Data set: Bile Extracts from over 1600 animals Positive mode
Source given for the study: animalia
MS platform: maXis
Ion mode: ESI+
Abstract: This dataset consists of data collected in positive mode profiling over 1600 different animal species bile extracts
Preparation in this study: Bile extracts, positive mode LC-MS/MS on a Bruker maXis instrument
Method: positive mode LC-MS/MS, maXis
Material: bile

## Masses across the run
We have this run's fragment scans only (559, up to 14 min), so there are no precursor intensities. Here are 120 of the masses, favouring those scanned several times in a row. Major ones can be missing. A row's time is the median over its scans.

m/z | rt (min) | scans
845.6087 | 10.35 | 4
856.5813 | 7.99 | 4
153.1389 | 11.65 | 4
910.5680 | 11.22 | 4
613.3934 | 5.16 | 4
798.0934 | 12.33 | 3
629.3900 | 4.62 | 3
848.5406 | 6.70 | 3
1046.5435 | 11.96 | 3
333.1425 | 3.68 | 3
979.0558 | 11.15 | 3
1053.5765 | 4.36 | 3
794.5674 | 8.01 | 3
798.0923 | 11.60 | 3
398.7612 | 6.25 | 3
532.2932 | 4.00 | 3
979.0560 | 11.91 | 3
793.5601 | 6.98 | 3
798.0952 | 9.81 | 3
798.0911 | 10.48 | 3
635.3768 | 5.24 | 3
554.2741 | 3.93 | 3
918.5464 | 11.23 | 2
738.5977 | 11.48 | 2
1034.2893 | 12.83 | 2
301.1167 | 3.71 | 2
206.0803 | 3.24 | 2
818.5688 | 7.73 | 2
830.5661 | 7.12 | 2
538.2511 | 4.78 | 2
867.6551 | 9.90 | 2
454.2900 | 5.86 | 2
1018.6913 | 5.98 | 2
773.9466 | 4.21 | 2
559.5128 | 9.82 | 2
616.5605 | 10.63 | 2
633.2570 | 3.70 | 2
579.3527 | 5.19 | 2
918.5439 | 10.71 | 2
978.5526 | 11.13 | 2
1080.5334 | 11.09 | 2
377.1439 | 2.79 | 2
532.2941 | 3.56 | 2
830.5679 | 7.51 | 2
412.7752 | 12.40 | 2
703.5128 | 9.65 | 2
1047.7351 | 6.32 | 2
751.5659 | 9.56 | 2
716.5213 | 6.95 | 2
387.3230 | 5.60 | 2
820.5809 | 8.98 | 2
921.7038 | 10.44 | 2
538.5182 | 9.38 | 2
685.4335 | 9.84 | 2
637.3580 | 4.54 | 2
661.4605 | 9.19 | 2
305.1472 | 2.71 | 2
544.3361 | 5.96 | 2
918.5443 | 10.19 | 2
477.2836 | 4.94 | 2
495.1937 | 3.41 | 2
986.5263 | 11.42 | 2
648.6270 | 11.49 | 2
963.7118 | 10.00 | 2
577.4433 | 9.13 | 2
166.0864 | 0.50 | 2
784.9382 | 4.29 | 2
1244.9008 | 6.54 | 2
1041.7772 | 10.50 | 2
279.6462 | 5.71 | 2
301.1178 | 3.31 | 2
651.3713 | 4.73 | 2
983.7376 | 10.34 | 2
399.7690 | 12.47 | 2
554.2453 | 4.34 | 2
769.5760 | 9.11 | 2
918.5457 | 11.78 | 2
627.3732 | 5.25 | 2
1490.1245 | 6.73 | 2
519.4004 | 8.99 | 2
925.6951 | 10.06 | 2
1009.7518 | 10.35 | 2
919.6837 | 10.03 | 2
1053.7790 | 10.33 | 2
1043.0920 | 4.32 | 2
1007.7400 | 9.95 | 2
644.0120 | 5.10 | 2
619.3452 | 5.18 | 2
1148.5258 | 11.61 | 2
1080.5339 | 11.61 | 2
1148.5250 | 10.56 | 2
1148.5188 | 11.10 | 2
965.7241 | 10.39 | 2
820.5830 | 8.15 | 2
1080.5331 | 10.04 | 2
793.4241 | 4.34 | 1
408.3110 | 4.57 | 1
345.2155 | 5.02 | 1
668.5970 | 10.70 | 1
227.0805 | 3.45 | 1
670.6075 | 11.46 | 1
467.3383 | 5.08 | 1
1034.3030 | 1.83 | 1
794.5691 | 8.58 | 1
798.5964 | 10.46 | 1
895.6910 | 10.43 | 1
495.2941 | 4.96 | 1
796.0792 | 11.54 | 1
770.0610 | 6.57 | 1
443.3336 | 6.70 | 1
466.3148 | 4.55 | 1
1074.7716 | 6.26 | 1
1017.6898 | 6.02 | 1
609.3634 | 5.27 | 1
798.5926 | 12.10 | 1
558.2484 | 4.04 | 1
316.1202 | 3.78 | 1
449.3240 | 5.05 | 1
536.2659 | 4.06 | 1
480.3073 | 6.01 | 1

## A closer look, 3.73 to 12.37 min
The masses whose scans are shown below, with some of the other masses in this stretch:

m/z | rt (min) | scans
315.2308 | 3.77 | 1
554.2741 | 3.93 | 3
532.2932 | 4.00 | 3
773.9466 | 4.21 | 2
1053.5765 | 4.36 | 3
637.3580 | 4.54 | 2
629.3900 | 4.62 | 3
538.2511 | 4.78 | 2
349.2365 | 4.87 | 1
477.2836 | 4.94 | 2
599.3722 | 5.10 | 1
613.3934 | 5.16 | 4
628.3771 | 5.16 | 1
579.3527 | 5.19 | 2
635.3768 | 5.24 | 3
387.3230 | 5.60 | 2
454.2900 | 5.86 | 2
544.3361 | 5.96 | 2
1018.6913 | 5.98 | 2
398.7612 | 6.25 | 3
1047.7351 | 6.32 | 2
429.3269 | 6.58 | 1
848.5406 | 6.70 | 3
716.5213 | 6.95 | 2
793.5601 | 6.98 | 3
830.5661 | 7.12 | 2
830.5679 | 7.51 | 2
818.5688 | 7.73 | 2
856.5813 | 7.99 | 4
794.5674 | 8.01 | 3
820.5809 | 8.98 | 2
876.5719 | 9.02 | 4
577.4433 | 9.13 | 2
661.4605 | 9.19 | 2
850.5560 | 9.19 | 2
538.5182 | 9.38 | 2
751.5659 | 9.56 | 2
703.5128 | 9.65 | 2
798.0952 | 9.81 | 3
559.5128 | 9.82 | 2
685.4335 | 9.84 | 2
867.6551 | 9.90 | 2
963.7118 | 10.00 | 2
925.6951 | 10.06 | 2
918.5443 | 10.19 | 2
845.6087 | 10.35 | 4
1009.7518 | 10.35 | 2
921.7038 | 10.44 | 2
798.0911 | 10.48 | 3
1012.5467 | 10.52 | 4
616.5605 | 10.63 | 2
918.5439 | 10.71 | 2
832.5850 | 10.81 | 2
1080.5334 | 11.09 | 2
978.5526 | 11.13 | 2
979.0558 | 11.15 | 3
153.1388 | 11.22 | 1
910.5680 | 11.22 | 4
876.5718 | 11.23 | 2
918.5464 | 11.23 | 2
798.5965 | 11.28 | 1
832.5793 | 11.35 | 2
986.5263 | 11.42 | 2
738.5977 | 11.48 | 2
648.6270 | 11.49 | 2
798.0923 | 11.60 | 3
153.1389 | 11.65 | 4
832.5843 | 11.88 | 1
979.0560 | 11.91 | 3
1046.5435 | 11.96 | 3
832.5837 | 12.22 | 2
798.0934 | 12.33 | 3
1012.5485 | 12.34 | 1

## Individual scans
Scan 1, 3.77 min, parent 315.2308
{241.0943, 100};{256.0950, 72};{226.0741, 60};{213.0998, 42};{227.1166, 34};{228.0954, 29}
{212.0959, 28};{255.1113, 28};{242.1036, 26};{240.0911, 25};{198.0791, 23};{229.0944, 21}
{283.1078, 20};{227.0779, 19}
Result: Tentative composition C21H31O2+. Some main peaks are unassigned, so the spectrum may be mixed.

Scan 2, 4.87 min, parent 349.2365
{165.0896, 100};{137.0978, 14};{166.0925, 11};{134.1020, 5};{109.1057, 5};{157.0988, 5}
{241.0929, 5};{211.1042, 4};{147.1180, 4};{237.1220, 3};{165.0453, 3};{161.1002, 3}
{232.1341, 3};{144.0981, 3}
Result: C21H33O4+; most likely C21H32O4 as [M+H]+. No structure assigned. (p = 0.78).
Ranked candidates for C21H32O4 [M+H]+:
7'-Carboxy-alpha-chromanol, Cc1c(C)c2c(c(C)c1O)CCC(C)(CCCC(C)CCC(=O)O)O2 (0.34)
none of these (0.66)
Peak assignments:
m/z 165.0896 C10H13O2+

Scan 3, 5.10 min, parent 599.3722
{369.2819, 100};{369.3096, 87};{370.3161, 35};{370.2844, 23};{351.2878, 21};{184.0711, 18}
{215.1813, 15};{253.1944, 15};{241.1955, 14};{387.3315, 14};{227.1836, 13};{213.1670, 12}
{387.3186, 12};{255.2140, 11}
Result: Tentative composition C32H55O10+. This scan alone may not settle the call.

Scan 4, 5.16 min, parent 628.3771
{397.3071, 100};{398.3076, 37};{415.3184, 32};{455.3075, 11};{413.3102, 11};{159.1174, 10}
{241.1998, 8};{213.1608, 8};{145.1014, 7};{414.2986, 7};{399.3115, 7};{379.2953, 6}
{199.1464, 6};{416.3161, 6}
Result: C33H55O11+; most likely C33H54O11 as [M+H]+. No structure assigned. What was isolated is the M+1 isotope of that ion. (p = 0.74)

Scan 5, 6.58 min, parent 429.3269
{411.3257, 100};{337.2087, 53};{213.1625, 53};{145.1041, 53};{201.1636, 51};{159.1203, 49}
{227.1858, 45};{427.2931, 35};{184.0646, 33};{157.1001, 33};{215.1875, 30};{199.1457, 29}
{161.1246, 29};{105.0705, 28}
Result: Low-mass fragments fit 105.0705 C8H9+.

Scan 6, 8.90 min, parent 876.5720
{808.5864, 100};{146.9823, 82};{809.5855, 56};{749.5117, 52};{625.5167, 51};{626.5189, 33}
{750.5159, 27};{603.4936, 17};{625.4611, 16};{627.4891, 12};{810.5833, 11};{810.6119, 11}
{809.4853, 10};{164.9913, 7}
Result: Tentative composition C47H84NNaO10P+. This ion alone may not settle the call. (p = 0.67).
Peak assignments:
m/z 146.9823 C2H5NaO4P+
m/z 164.9913 C2H7NaO5P+

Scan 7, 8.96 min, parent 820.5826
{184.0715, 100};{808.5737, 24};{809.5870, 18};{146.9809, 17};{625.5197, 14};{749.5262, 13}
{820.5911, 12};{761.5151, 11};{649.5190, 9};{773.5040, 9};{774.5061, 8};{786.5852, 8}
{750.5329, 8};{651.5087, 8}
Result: Tentative composition C47H83NO8P+. (p = 0.77).
Peak assignments:
m/z 749.5262 C47H74O5P+
m/z 761.5151 C44H74O8P+
m/z 820.5911 C47H83NO8P+ precursor

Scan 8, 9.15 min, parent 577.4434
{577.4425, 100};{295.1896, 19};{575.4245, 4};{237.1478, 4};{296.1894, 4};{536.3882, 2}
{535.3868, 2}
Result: Tentative composition C35H61O6+. This scan alone may not settle the call. (p = 0.83).
Peak assignments:
m/z 237.1478 C14H21O3+
m/z 295.1896 C17H27O4+
m/z 577.4425 C35H61O6+ precursor

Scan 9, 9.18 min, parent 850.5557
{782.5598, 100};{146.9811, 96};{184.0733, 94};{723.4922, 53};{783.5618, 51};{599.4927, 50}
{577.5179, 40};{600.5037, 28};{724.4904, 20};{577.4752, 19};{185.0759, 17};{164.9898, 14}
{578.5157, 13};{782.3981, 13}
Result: Tentative composition C45H82NNaO10P+. This ion alone may not settle the call. (p = 0.76).
Peak assignments:
m/z 146.9811 C2H5NaO4P+
m/z 578.5157 C36H68NO4+

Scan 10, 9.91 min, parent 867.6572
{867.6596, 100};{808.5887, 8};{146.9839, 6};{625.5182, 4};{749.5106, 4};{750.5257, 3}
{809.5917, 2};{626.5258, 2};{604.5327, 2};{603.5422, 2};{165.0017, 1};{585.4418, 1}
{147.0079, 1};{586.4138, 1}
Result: Tentative composition C49H92N2O8P+.
Peak assignments:
m/z 146.9839 C4H4O4P+
m/z 585.4418 C32H62N2O5P+
m/z 626.5258 C37H73NO4P+
m/z 750.5257 C42H75N2O7P+•
m/z 808.5887 C46H83NO8P+
m/z 867.6596 C49H92N2O8P+ precursor

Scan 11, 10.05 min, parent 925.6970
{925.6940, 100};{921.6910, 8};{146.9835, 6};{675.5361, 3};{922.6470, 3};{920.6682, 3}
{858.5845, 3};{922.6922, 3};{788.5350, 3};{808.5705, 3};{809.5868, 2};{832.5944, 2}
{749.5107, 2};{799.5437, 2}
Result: Tentative composition C52H98N2O9P+. This scan alone may not settle the call.

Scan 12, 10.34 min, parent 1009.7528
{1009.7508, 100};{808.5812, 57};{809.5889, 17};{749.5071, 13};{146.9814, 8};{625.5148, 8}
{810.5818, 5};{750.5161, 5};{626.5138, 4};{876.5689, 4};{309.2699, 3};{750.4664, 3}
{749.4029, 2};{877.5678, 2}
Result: Tentative composition C56H106NaO13+. This ion alone may not settle the call.

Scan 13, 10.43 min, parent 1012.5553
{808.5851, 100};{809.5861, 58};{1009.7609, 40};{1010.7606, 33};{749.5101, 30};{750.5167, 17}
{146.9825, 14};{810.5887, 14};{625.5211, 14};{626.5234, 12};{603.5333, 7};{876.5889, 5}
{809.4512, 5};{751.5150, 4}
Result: C53H84NNaO14P+; most likely C53H84NO14P as [M+Na]+. No structure assigned. This scan alone may not settle the call. (p = 0.80).
Ranked candidates for C53H84NO14P [M+Na]+:
Ridaforolimus, COC1CC2CCC(C)C(O)(O2)C(=O)C(=O)N2CCCCC2C(=O)OC(C(C)CC2CCC(OP(C)(C)=O)C(OC)C2)CC(=O)C(C)C=C(C)C(O)C(OC)C(=O)C(C)CC(C)C=CC=CC=C1C (0.34)
COC1CC2CCC(C)C(O)(O2)C(=O)C(=O)N2CCCCC2C(=O)OC(C(C)CC2CCC(OP(C)(C)=O)C(OC)C2)CC(=O)C(C)=CC(C)C(O)C(OC)C(=O)C(C)CC(C)C=CC=CC=C1C (0.06)
COC1CC2CCC(C)C(O)(O2)C(=O)C(=O)N2CCCCC2C(=O)OC(CCCC2CCC(OP(C)(C)=O)C(OC)C2)CC(=O)C(C)C=C(C)C(O)C(OC)C(=O)C(C)CC(C)C=CC=CC=C1C (0.05)
COC1CC2CCC(C)C(O)(O2)C(=O)C(=O)N2CCCCC2C(=O)OC(C(C)CCOC2CCC(OP(C)(C)=O)CC2)CC(=O)C(C)C=C(C)C(O)C(OC)C(=O)C(C)CC(C)C=CC=CC=C1C (0.04)
none of these (0.51)
Peak assignments:
m/z 146.9825 C2H5NaO4P+
m/z 808.5851 C51H79NNaO5+

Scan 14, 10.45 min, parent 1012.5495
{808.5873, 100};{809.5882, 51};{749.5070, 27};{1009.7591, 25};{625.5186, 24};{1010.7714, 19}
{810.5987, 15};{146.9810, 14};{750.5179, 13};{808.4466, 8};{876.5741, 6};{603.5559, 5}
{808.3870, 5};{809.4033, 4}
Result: C53H84NNaO14P+; most likely C53H84NO14P as [M+Na]+. No structure assigned. This scan alone may not settle the call. (p = 0.82).
Ranked candidates for C53H84NO14P [M+Na]+:
Ridaforolimus, COC1CC2CCC(C)C(O)(O2)C(=O)C(=O)N2CCCCC2C(=O)OC(C(C)CC2CCC(OP(C)(C)=O)C(OC)C2)CC(=O)C(C)C=C(C)C(O)C(OC)C(=O)C(C)CC(C)C=CC=CC=C1C (0.38)
COC1CC2CCC(C)C(O)(O2)C(=O)C(=O)N2CCCCC2C(=O)OC(C(C)CC2CCC(OP(C)(C)=O)C(OC)C2)CC(=O)C(C)=CC(C)C(O)C(OC)C(=O)C(C)CC(C)C=CC=CC=C1C (0.07)
COC1CC2CCC(C)C(O)(O2)C(=O)C(=O)N2CCCCC2C(=O)OC(CCCC2CCC(OP(C)(C)=O)C(OC)C2)CC(=O)C(C)C=C(C)C(O)C(OC)C(=O)C(C)CC(C)C=CC=CC=C1C (0.05)
COC1CC2CCC(C)C(O)(O2)C(=O)C(=O)N2CCCCC2C(=O)OC(C(C)CCOC2CCC(OP(C)(C)=O)CC2)CC(=O)C(C)C=C(C)C(O)C(OC)C(=O)C(C)CC(C)C=CC=CC=C1C (0.04)
COC1CC2CCC(C)C(O)(O2)C(=O)C(=O)N2CCCCC2C(=O)OC(C(C)CC2CCC(OC)C(OP(C)(C)=O)C2)CC(=O)C(C)C=C(C)C(O)C(OC)C(=O)C(C)CC(C)C=CC=CC=C1C (0.03)
none of these (0.43)
Peak assignments:
m/z 146.9810 C2H5NaO4P+
m/z 810.5987 C51H81NNaO5+

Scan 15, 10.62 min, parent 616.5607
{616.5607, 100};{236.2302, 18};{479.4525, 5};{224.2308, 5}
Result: Tentative composition C40H74NO3+. This scan alone may not settle the call.

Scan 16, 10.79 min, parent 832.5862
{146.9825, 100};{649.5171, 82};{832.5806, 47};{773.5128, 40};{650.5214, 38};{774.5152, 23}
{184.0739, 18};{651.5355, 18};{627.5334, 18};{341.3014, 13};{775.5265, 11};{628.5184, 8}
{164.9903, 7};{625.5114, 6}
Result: Tentative composition C46H84NNaO8P+. (p = 0.77). Class: Glycerophospholipids.
Peak assignments:
m/z 146.9825 C2H5NaO4P+
m/z 773.5128 C43H75NaO8P+
m/z 774.5152 C43H76NaO8P+•
m/z 775.5265 C43H77NaO8P+
m/z 832.5806 C46H84NNaO8P+ precursor

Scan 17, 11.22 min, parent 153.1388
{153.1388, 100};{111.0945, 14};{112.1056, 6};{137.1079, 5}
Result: Tentative composition C9H17N2+. This scan alone may not settle the call.

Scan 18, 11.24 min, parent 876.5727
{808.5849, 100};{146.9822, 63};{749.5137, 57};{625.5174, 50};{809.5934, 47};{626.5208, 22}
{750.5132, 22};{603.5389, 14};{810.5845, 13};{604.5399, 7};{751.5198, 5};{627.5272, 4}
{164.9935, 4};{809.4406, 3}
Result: Tentative composition C47H84NNaO10P+. This ion alone may not settle the call. (p = 0.56).
Peak assignments:
m/z 146.9822 C2H5NaO4P+

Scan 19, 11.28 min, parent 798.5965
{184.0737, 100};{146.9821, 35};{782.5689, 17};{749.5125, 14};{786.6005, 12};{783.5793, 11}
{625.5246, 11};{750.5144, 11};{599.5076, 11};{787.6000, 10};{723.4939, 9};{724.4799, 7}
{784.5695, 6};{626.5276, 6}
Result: Tentative composition C45H85NO8P+.
Peak assignments:
m/z 626.5276 C37H73NO4P+
m/z 782.5689 C44H81NO8P+
m/z 783.5793 C44H82NO8P+•

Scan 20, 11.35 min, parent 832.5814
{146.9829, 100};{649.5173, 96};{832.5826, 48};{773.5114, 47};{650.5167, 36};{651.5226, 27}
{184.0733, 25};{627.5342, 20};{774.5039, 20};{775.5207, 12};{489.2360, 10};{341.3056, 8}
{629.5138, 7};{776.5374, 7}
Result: Tentative composition C46H84NNaO8P+. (p = 0.77).
Peak assignments:
m/z 146.9829 C4H4O4P+
m/z 341.3056 C21H41O3+
m/z 489.2360 C25H39NaO6P+
m/z 773.5114 C43H75NaO8P+
m/z 774.5039 C42H74NNaO8P+
m/z 775.5207 C43H77NaO8P+
m/z 832.5826 C46H84NNaO8P+ precursor

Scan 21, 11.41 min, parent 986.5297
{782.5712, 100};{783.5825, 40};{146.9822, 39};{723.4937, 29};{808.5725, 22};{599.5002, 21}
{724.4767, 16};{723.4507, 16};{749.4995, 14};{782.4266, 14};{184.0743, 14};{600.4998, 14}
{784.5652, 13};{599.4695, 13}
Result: Tentative composition C49H80NO19+. (p = 0.52).
Peak assignments:
m/z 599.5002 C39H67O4+
m/z 600.4998 C38H66NO4+
m/z 723.4507 C36H67O14+
m/z 723.4937 C48H67O5+
m/z 724.4767 C43H66NO8+
m/z 782.4266 C40H64NO14+
m/z 808.5725 C46H80O11+•

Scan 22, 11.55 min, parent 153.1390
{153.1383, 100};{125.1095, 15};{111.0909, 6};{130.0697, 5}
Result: Tentative composition C9H17N2+.

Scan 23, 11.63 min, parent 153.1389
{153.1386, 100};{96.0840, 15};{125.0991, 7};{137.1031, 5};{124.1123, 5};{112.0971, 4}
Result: Tentative composition C9H17N2+. This scan alone may not settle the call.

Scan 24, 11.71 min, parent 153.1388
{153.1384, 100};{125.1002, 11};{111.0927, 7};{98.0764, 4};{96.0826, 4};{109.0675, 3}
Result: Tentative composition C9H17N2+. This scan alone may not settle the call.

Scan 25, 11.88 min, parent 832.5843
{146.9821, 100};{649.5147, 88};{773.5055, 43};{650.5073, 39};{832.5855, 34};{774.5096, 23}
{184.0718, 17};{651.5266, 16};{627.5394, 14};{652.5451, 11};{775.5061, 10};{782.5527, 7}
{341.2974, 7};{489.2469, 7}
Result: Tentative composition C46H84NNaO8P+. (p = 0.77).
Peak assignments:
m/z 146.9821 C2H5NaO4P+
m/z 773.5055 C43H75NaO8P+
m/z 832.5855 C46H84NNaO8P+ precursor

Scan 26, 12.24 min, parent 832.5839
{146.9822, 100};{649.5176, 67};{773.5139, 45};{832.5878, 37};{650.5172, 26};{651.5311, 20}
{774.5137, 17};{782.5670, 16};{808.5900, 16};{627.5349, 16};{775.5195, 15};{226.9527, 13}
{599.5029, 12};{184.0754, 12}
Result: Tentative composition C46H84NNaO8P+. (p = 0.77).
Peak assignments:
m/z 146.9822 C2H5NaO4P+
m/z 774.5137 C43H76NaO8P+•
m/z 775.5195 C43H77NaO8P+
m/z 832.5878 C46H84NNaO8P+ precursor

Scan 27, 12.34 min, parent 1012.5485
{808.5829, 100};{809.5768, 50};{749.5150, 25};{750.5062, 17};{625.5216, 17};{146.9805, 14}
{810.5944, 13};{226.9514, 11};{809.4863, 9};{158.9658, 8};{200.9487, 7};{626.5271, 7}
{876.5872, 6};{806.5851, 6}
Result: Tentative composition C53H84NNaO14P+. This scan alone may not settle the call. (p = 0.73).
Ranked candidates for C53H84NO14P [M+Na]+:
Ridaforolimus, COC1CC2CCC(C)C(O)(O2)C(=O)C(=O)N2CCCCC2C(=O)OC(C(C)CC2CCC(OP(C)(C)=O)C(OC)C2)CC(=O)C(C)C=C(C)C(O)C(OC)C(=O)C(C)CC(C)C=CC=CC=C1C (0.29)
none of these (0.71)
Peak assignments:
m/z 146.9805 C2H5NaO4P+
m/z 808.5829 C51H79NNaO5+

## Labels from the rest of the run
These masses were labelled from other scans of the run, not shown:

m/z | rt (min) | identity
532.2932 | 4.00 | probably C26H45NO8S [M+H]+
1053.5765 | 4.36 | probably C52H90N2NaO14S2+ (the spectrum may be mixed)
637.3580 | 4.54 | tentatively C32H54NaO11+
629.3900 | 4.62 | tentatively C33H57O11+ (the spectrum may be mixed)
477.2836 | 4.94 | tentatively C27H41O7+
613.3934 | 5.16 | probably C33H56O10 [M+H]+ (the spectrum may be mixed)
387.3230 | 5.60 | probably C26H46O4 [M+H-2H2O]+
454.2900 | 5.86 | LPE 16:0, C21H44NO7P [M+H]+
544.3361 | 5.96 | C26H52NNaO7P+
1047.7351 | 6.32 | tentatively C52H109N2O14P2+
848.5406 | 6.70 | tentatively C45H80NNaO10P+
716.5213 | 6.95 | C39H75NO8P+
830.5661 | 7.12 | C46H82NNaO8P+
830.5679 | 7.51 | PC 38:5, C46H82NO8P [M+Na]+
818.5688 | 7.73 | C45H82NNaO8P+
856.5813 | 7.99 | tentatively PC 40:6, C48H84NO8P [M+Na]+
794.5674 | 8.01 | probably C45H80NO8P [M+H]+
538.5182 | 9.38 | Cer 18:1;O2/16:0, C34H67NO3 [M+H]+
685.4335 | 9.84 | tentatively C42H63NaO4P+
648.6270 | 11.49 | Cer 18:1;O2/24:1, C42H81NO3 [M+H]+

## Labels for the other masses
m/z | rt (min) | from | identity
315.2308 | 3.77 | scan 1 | tentatively C21H31O2+ (the spectrum may be mixed)
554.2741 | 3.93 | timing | probably [M+Na]+ of the molecule that gives 532.2932 (C26H45NO8S)
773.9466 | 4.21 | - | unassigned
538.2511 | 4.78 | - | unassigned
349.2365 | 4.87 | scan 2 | probably C21H32O4 [M+H]+
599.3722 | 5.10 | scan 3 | tentatively C32H55O10+
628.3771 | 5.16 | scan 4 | perhaps an isotope peak of C33H55O11+
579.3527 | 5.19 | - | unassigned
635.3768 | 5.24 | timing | probably [M+Na]+ of the molecule that gives 613.3934 (C33H56O10)
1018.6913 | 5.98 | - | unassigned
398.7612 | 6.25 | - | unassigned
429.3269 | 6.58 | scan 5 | unassigned
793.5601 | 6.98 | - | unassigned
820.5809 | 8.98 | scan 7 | tentatively C47H83NO8P+
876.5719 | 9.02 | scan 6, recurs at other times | tentatively C47H84NNaO10P+ (perhaps background, or a peak's tail)
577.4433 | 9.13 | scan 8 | tentatively C35H61O6+
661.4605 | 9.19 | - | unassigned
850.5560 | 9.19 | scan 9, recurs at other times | tentatively C45H82NNaO10P+ (perhaps background, or a peak's tail)
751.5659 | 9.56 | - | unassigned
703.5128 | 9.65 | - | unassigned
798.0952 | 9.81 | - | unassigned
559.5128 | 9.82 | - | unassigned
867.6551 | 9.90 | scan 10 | tentatively C49H92N2O8P+
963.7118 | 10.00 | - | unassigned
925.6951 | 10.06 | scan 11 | tentatively C52H98N2O9P+
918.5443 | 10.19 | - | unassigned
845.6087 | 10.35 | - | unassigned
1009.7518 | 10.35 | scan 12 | tentatively C56H106NaO13+
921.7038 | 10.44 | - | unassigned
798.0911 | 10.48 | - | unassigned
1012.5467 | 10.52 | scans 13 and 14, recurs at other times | probably C53H84NO14P [M+Na]+ (perhaps background, or a peak's tail)
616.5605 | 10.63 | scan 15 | tentatively C40H74NO3+
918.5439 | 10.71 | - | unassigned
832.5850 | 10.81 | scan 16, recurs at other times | tentatively C46H84NNaO8P+ (perhaps background, or a peak's tail)
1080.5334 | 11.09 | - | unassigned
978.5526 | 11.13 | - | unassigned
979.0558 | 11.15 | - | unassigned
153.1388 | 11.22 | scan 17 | tentatively C9H17N2+
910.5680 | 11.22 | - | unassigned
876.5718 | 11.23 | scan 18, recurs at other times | tentatively C47H84NNaO10P+ (perhaps background, or a peak's tail)
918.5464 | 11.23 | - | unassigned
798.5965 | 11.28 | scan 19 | tentatively C45H85NO8P+
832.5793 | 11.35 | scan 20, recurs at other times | tentatively C46H84NNaO8P+ (perhaps background, or a peak's tail)
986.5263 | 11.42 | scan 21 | tentatively C49H80NO19+
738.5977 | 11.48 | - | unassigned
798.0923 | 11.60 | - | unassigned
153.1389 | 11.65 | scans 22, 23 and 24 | tentatively C9H17N2+
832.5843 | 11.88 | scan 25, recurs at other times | tentatively C46H84NNaO8P+ (perhaps background, or a peak's tail)
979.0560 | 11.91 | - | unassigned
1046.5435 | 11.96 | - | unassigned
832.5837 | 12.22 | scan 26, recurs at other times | tentatively C46H84NNaO8P+ (perhaps background, or a peak's tail)
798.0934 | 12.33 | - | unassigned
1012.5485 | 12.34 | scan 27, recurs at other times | tentatively C53H84NNaO14P+ (perhaps background, or a peak's tail)

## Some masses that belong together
- At 4.00 min, 2 masses probably come from one molecule, C26H45NO8S: 532.2932 [M+H]+ and 554.2741 [M+Na]+.
- At 5.16 min, 2 masses probably come from one molecule, C33H56O10: 613.3934 [M+H]+ and 635.3768 [M+Na]+.